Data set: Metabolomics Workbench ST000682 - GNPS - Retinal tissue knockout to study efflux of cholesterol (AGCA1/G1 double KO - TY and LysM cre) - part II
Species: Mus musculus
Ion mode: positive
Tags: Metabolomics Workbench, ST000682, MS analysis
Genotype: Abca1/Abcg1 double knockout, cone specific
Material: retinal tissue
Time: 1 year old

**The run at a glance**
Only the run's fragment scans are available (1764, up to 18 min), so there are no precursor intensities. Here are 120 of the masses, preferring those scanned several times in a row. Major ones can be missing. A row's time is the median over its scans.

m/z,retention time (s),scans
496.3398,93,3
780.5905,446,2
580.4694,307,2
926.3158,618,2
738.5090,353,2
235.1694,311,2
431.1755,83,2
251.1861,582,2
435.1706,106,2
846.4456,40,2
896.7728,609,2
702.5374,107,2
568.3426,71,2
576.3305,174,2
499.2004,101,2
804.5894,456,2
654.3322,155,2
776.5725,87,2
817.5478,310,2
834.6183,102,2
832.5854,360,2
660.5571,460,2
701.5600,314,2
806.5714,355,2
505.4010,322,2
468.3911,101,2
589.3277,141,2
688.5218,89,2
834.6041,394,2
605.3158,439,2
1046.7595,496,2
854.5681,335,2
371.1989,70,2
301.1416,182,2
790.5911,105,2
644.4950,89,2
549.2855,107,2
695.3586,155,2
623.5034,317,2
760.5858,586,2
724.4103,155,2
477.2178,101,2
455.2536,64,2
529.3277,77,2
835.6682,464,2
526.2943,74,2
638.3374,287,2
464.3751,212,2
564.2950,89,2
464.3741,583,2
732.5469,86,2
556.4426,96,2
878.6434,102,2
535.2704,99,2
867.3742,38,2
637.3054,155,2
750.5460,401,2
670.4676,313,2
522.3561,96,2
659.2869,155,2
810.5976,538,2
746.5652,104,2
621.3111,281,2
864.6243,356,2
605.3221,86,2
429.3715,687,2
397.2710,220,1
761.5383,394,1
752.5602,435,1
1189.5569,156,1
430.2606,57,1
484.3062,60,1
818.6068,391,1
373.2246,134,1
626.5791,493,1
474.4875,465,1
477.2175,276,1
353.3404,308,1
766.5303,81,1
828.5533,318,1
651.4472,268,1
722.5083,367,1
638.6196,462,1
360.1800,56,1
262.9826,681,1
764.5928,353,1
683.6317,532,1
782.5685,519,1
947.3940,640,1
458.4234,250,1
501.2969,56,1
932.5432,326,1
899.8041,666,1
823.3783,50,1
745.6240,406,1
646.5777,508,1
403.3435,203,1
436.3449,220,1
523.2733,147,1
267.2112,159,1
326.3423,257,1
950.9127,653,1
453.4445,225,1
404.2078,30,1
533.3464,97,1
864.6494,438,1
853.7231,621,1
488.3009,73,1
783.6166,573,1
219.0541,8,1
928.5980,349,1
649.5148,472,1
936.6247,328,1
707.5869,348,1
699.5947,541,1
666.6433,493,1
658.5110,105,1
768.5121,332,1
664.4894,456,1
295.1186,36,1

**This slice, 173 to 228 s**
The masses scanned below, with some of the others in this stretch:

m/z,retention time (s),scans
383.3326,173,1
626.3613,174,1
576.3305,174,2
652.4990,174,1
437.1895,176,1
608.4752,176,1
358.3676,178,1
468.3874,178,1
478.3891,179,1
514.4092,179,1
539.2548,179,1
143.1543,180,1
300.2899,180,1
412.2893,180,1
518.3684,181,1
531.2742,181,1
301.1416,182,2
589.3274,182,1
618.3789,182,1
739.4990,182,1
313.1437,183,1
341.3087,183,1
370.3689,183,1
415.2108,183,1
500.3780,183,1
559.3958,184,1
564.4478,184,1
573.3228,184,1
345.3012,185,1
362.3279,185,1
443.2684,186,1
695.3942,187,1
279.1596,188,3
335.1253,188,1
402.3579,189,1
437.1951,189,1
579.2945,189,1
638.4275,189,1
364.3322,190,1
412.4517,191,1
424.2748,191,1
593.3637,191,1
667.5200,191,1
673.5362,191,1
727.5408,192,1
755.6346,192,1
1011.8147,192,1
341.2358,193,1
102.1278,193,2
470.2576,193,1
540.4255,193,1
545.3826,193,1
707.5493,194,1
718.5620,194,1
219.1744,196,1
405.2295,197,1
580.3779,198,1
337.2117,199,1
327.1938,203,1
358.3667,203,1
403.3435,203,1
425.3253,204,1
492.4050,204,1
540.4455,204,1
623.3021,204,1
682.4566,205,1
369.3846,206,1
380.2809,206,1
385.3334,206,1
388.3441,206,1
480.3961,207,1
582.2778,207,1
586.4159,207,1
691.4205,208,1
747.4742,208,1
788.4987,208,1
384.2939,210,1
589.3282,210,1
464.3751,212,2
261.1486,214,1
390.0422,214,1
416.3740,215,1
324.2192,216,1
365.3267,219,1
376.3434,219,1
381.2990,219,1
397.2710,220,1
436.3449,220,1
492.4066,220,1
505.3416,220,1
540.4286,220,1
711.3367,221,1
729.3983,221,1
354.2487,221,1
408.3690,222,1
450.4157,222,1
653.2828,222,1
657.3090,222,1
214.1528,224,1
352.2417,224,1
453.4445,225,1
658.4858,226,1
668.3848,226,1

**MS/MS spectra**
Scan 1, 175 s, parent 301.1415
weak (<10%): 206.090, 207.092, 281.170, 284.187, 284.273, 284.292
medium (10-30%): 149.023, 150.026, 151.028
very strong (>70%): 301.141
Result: Composition C16H22NaO4+; not identified further.

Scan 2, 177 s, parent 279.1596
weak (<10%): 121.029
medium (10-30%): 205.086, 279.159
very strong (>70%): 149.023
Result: Tentatively Dibutyl phthalate, CCCCOC(=O)c1ccccc1C(=O)OCCCC or a related isomer (C16H22O4, [M+H]+). Class: Benzene and substituted derivatives.
Ranked candidates for C16H22O4 [M+H]+: 0.41 Dibutyl phthalate, CCCCOC(=O)c1ccccc1C(=O)OCCCC; 0.10 Octyl hydrogen phthalate, CCCCCCCCOC(=O)c1ccccc1C(=O)O; 0.08 Butyl isobutyl phthalate, CCCCOC(=O)c1ccccc1C(=O)OCC(C)C; 0.05 Diisobutyl phthalate, CC(C)COC(=O)c1ccccc1C(=O)OCC(C)C; 0.36 other
Peaks: 121.029 C7H5O2+; 149.023 C8H5O3+; 205.086 C12H13O3+; 279.159 C16H23O4+ (precursor)

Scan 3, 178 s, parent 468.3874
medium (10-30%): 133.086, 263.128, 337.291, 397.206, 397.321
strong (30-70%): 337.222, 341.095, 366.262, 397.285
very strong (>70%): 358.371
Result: Tentative composition C24H54NO7+. A better scan would help confirm this.

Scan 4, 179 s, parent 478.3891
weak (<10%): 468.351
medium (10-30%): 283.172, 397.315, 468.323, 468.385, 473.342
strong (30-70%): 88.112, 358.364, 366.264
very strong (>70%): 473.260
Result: Tentative composition C29H52NO4+. Some main peaks are unassigned, so the spectrum may be mixed.

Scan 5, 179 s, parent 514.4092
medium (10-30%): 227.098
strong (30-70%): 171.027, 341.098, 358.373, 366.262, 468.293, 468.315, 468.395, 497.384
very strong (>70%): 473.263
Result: Precursor loses NH3 to 497.384.

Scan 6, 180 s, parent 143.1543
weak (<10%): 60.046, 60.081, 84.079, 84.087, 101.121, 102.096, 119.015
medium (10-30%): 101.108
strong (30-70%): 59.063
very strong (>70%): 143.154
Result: Tentative composition C8H19N2+. The call may need more than this one scan.

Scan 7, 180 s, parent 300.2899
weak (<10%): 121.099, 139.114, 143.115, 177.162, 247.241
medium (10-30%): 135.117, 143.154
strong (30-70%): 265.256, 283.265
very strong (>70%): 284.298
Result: Composition C18H38NO2+; not identified further. A better scan would help confirm this. Some main peaks are unassigned, so the spectrum may be mixed.

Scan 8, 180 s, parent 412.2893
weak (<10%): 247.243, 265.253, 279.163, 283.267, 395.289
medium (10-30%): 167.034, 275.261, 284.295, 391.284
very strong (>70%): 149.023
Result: Candidate ion formulas, none certain: C23H42NO3S+, score 0.41.

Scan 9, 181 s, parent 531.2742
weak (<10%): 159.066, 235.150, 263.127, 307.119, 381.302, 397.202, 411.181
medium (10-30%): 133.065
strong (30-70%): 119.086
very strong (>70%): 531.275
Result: Tentative composition C33H39O6+. This ion alone may not settle the call.
Peaks: 119.086 C9H11+; 133.065 C9H9O+; 159.066 C7H11O4+; 263.127 C15H19O4+; 307.119 C16H19O6+; 397.202 C24H29O5+; 411.181 C24H27O6+; 531.275 C33H39O6+ (precursor)

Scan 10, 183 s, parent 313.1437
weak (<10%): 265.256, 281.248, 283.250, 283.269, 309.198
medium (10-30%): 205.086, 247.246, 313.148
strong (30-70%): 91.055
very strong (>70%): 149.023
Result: Likely Benzyl butyl phthalate, CCCCOC(=O)c1ccccc1C(=O)OCc1ccccc1 or a close isomer (C19H20O4, [M+H]+). A better scan would help confirm this.
Ranked candidates for C19H20O4 [M+H]+: 0.39 Benzyl butyl phthalate, CCCCOC(=O)c1ccccc1C(=O)OCc1ccccc1; 0.61 other
Peaks: 91.055 C7H7+; 149.023 C8H5O3+; 205.086 C12H13O3+

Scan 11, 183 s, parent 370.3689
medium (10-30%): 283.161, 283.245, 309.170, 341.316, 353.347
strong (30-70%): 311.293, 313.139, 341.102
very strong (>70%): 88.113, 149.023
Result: Tentative composition C23H48NO2+. Some main peaks are unassigned, so the spectrum may be mixed.

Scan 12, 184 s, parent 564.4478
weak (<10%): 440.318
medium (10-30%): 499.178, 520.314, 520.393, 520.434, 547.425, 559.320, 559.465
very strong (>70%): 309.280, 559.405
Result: Tentative composition C30H62NO8+.

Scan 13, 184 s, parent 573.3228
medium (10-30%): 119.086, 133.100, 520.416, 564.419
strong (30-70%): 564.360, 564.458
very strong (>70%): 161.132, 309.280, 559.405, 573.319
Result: By mass alone: 161.132 C12H17+, 119.086 C9H11+.

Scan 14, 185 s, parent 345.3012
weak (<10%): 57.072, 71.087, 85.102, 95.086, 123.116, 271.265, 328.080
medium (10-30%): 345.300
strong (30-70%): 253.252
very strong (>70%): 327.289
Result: Tentatively the lipid MG 17:0 (C20H40O4, [M+H]+).
Peaks: 253.252 C17H33O+; 327.289 C20H39O3+; 345.300 C20H41O4+ (precursor)

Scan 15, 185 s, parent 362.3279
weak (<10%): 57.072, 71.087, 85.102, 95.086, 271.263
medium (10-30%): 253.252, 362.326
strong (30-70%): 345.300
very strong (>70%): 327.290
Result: Elutes with scan 14, and the two masses fit one molecule, C20H40O4, as [M+H]+ there and [M+NH4]+ here. Probably MG 17:0, C20H40O4, as [M+NH4]+.
Peaks: 253.252 C17H33O+; 271.263 C17H35O2+; 327.290 C20H39O3+; 345.300 C20H41O4+; 362.326 C20H44NO4+ (precursor)

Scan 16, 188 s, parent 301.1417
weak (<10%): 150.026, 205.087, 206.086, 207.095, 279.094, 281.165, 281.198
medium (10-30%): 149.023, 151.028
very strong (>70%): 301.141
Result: C16H22NaO4+; most likely C16H22O4 as [M+Na]+. No structure assigned. Class: Benzene and substituted derivatives.
Peaks: 149.023 C8H5O3+; 205.087 C12H13O3+; 301.141 C16H22NaO4+ (precursor)

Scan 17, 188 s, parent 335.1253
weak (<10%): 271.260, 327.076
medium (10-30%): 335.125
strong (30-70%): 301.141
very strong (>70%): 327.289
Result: Tentative composition C19H20NaO4+. This ion alone may not settle the call. Some main peaks are unassigned, so the spectrum may be mixed.

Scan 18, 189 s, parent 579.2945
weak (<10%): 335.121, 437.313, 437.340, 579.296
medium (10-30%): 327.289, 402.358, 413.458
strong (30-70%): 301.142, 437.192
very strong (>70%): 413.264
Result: Tentative composition C32H44NaO8+. A better scan would help confirm this.
Peaks: 327.289 C20H39O3+; 413.264 C24H38NaO4+; 437.192 C24H30NaO6+; 579.296 C32H44NaO8+ (precursor)

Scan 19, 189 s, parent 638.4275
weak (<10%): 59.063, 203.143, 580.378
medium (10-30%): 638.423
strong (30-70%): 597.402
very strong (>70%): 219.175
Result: Candidate ion formulas, none certain: C35H60NO9+, score 0.52. Under C35H60NO9+: fragment formulas: 597.402 C33H57O9+, 219.175 C15H23O+.

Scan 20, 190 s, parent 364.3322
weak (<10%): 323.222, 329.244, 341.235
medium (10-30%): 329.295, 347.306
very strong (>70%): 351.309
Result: Precursor loses NH3 to 347.306, H2O + NH3 to 329.295.

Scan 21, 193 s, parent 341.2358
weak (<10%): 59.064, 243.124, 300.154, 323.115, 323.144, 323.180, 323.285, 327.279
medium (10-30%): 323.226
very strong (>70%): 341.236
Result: Candidate ion formulas, none certain: C18H34N2O2P+, score 0.13.

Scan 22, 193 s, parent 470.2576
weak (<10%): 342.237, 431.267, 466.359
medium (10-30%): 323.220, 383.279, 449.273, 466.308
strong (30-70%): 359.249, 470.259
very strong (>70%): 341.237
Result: Candidate ion formulas, none certain: C24H40NO6S+, score 0.18.

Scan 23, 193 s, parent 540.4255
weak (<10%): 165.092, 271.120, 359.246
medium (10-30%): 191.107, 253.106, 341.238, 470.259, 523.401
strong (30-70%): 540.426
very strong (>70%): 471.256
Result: Tentative composition C31H58NO6+. This ion alone may not settle the call. Some main peaks are unassigned, so the spectrum may be mixed.

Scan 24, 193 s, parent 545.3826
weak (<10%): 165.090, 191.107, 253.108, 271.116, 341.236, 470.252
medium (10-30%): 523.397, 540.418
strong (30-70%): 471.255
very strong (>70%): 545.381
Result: Tentative composition C31H54NaO6+.

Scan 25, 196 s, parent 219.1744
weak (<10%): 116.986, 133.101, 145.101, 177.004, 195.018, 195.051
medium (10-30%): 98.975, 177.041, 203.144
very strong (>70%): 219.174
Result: Tentative composition C15H23O+. A better scan would help confirm this.

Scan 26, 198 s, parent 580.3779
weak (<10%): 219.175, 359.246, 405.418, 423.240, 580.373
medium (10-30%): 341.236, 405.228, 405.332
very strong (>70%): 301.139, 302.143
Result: Tentative composition C34H50N3O5+. This ion alone may not settle the call.
Peaks: 219.175 C15H23O+; 302.143 C20H18N2O+•; 341.236 C22H31NO2+•; 580.373 C34H50N3O5+ (precursor)

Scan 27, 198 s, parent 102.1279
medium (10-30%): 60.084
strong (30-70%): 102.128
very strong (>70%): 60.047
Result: Composition C6H16N+; not identified further. Some main peaks are unassigned, so the spectrum may be mixed.

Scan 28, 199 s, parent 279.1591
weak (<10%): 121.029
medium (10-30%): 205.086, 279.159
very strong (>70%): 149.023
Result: Tentatively Dibutyl phthalate, CCCCOC(=O)c1ccccc1C(=O)OCCCC or a related isomer (C16H22O4, [M+H]+). Class: Benzene and substituted derivatives.
Ranked candidates for C16H22O4 [M+H]+: 0.41 Dibutyl phthalate, CCCCOC(=O)c1ccccc1C(=O)OCCCC; 0.10 Octyl hydrogen phthalate, CCCCCCCCOC(=O)c1ccccc1C(=O)O; 0.08 Butyl isobutyl phthalate, CCCCOC(=O)c1ccccc1C(=O)OCC(C)C; 0.06 Diisobutyl phthalate, CC(C)COC(=O)c1ccccc1C(=O)OCC(C)C; 0.35 other
Peaks: 121.029 C7H5O2+; 149.023 C8H5O3+; 205.086 C12H13O3+; 279.159 C16H23O4+ (precursor)

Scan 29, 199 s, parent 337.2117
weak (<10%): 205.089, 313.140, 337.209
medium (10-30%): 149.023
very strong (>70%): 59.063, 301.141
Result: Likely metal adduct ion.

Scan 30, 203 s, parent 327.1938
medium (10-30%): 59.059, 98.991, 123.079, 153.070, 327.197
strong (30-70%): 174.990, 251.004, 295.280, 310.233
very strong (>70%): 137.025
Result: Tentative composition C16H27N2O5+. The call may need more than this one scan.

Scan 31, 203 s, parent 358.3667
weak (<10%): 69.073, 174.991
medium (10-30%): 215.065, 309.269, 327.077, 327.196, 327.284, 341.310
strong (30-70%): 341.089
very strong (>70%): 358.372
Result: No confident match or formula.

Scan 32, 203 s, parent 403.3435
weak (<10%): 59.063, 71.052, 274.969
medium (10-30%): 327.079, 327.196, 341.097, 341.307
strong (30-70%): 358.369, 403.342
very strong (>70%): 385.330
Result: Tentative composition C23H47O5+.

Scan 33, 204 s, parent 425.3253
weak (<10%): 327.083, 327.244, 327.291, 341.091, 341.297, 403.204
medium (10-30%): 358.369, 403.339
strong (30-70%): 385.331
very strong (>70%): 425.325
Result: Tentative composition C23H46NaO5+. This ion alone may not settle the call.
Peaks: 327.291 C20H39O3+; 385.331 C23H45O4+; 425.325 C23H46NaO5+ (precursor)

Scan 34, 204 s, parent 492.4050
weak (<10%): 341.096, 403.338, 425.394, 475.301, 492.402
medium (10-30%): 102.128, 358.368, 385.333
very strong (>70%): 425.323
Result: Tentative composition C30H54NO4+. A better scan would help confirm this. Some main peaks are unassigned, so the spectrum may be mixed.

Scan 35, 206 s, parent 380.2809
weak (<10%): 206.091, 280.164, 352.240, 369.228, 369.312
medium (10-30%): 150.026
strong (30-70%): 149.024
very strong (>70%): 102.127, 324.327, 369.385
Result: Tentative composition C22H38NO4+. Some main peaks are unassigned, so the spectrum may be mixed.

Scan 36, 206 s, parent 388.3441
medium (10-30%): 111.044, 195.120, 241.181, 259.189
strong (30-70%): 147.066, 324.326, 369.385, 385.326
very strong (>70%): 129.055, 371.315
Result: Composition C22H46NO4+; not identified further. Class: Fatty Acyls.
Peaks: 111.044 C6H7O2+; 129.055 C6H9O3+; 147.066 C6H11O4+; 259.189 C14H27O4+; 324.326 C21H42NO+; 371.315 C22H43O4+

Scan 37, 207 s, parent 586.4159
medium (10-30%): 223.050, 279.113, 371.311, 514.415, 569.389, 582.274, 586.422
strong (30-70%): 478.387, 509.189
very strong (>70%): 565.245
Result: Precursor loses NH3 to 569.389.

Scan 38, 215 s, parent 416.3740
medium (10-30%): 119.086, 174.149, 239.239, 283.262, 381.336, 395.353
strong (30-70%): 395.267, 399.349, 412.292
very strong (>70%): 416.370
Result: Precursor loses H2O + NH3 to 381.336. By mass alone: 119.086 C9H11+.

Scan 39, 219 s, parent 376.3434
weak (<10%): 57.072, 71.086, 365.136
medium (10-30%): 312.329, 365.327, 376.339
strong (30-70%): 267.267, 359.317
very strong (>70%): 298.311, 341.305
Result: Composition C21H46NO4+; not identified further. Class: Glycerolipids.
Peaks: 71.086 C5H11+; 267.267 C18H35O+; 298.311 C19H40NO+; 341.305 C21H41O3+; 359.317 C21H43O4+; 376.339 C21H46NO4+ (precursor)

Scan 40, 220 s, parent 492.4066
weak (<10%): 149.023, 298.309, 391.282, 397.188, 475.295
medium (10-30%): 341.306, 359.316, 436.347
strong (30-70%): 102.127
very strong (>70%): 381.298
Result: Tentative composition C30H54NO4+.
Peaks: 102.127 C6H16N+; 149.023 C8H5O3+; 298.309 C19H40NO+; 341.306 C21H41O3+; 359.316 C21H43O4+; 381.298 C23H41O4+; 391.282 C24H39O4+

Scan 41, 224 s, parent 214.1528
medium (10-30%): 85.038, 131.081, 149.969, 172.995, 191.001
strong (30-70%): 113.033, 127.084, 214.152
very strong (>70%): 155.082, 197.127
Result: Precursor loses NH3 to 197.127. By mass alone: 113.033 C4H5N2O2+.

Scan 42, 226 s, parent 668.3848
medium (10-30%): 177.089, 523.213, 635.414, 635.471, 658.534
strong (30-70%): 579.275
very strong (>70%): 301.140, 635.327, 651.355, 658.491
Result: Precursor loses NH3 to 651.355.

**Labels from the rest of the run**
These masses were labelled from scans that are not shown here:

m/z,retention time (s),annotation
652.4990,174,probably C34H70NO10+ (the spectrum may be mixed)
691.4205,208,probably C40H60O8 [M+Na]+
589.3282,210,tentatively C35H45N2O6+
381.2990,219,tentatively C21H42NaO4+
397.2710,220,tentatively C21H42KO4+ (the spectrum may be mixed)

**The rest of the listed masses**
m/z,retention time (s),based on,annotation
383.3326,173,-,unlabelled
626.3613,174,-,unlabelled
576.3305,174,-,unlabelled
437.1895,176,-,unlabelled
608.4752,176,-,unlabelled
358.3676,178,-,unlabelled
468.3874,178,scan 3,tentatively C24H54NO7+
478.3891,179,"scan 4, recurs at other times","tentatively C29H52NO4+ (the spectrum may be mixed) (perhaps background, or a peak's tail)"
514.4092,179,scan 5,unlabelled
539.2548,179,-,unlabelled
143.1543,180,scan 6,tentatively C8H19N2+
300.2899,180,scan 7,probably C18H38NO2+ (the spectrum may be mixed)
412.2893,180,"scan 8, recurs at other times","unlabelled (perhaps background, or a peak's tail)"
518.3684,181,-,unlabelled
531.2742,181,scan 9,tentatively C33H39O6+
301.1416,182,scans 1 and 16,probably C16H22O4 [M+Na]+
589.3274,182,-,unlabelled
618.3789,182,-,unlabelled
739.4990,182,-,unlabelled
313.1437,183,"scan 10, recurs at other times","likely Benzyl butyl phthalate or an isomer, C19H20O4 [M+H]+, usually a lab contaminant (perhaps background, or a peak's tail)"
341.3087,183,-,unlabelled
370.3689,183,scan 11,tentatively C23H48NO2+ (the spectrum may be mixed)
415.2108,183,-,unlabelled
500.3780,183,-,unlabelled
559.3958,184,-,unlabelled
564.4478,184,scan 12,tentatively C30H62NO8+
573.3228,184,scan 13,unlabelled
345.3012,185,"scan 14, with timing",probably [M+H]+ of the molecule that gives 362.3279 (likely MG 17:0)
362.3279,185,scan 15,"likely MG 17:0, C20H40O4 [M+NH4]+"
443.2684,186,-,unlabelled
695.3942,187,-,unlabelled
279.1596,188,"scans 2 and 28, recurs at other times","tentatively Dibutyl phthalate or an isomer, C16H22O4 [M+H]+, usually a lab contaminant (perhaps background, or a peak's tail)"
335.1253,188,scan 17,tentatively C19H20NaO4+ (the spectrum may be mixed)
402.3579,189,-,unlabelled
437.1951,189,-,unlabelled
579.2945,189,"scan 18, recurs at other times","tentatively C32H44NaO8+ (perhaps background, or a peak's tail)"
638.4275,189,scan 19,unlabelled
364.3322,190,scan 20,unlabelled
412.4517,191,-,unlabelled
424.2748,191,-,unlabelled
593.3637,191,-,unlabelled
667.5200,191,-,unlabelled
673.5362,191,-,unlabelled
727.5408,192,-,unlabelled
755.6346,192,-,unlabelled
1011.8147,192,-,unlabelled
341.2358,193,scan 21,unlabelled
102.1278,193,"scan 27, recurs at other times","probably C6H16N+ (the spectrum may be mixed) (perhaps background, or a peak's tail)"
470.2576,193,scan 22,unlabelled
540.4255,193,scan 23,tentatively C31H58NO6+ (the spectrum may be mixed)
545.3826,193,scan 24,tentatively C31H54NaO6+
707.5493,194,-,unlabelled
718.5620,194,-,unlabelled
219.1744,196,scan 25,tentatively C15H23O+
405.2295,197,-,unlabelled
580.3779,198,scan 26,tentatively C34H50N3O5+
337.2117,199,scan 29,probably a metal adduct ion
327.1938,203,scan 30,tentatively C16H27N2O5+
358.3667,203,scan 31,unlabelled
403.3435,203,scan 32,tentatively C23H47O5+
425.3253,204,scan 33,tentatively C23H46NaO5+
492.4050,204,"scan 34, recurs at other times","tentatively C30H54NO4+ (the spectrum may be mixed) (perhaps background, or a peak's tail)"
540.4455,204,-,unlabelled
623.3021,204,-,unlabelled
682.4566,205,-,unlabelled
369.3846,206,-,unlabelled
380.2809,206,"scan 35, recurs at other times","tentatively C22H38NO4+ (the spectrum may be mixed) (perhaps background, or a peak's tail)"
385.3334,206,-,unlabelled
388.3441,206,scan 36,C22H46NO4+
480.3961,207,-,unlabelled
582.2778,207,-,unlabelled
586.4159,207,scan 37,unlabelled
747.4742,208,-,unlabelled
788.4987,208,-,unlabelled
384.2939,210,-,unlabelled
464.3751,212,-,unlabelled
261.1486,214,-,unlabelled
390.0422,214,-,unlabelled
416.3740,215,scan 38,unlabelled
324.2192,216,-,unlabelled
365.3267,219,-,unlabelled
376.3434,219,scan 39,C21H46NO4+
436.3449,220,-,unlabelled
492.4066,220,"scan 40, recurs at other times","tentatively C30H54NO4+ (perhaps background, or a peak's tail)"
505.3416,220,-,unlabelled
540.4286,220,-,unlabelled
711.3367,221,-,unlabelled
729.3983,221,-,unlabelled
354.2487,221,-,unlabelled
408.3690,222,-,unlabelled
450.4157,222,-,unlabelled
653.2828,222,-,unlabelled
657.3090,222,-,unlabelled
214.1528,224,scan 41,unlabelled
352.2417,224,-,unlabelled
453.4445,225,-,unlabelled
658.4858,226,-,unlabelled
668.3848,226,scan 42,unlabelled

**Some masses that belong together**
- At 185 s, 2 masses probably come from one molecule, likely MG 17:0 (C20H40O4): 362.3279 [M+NH4]+ and 345.3012 [M+H]+.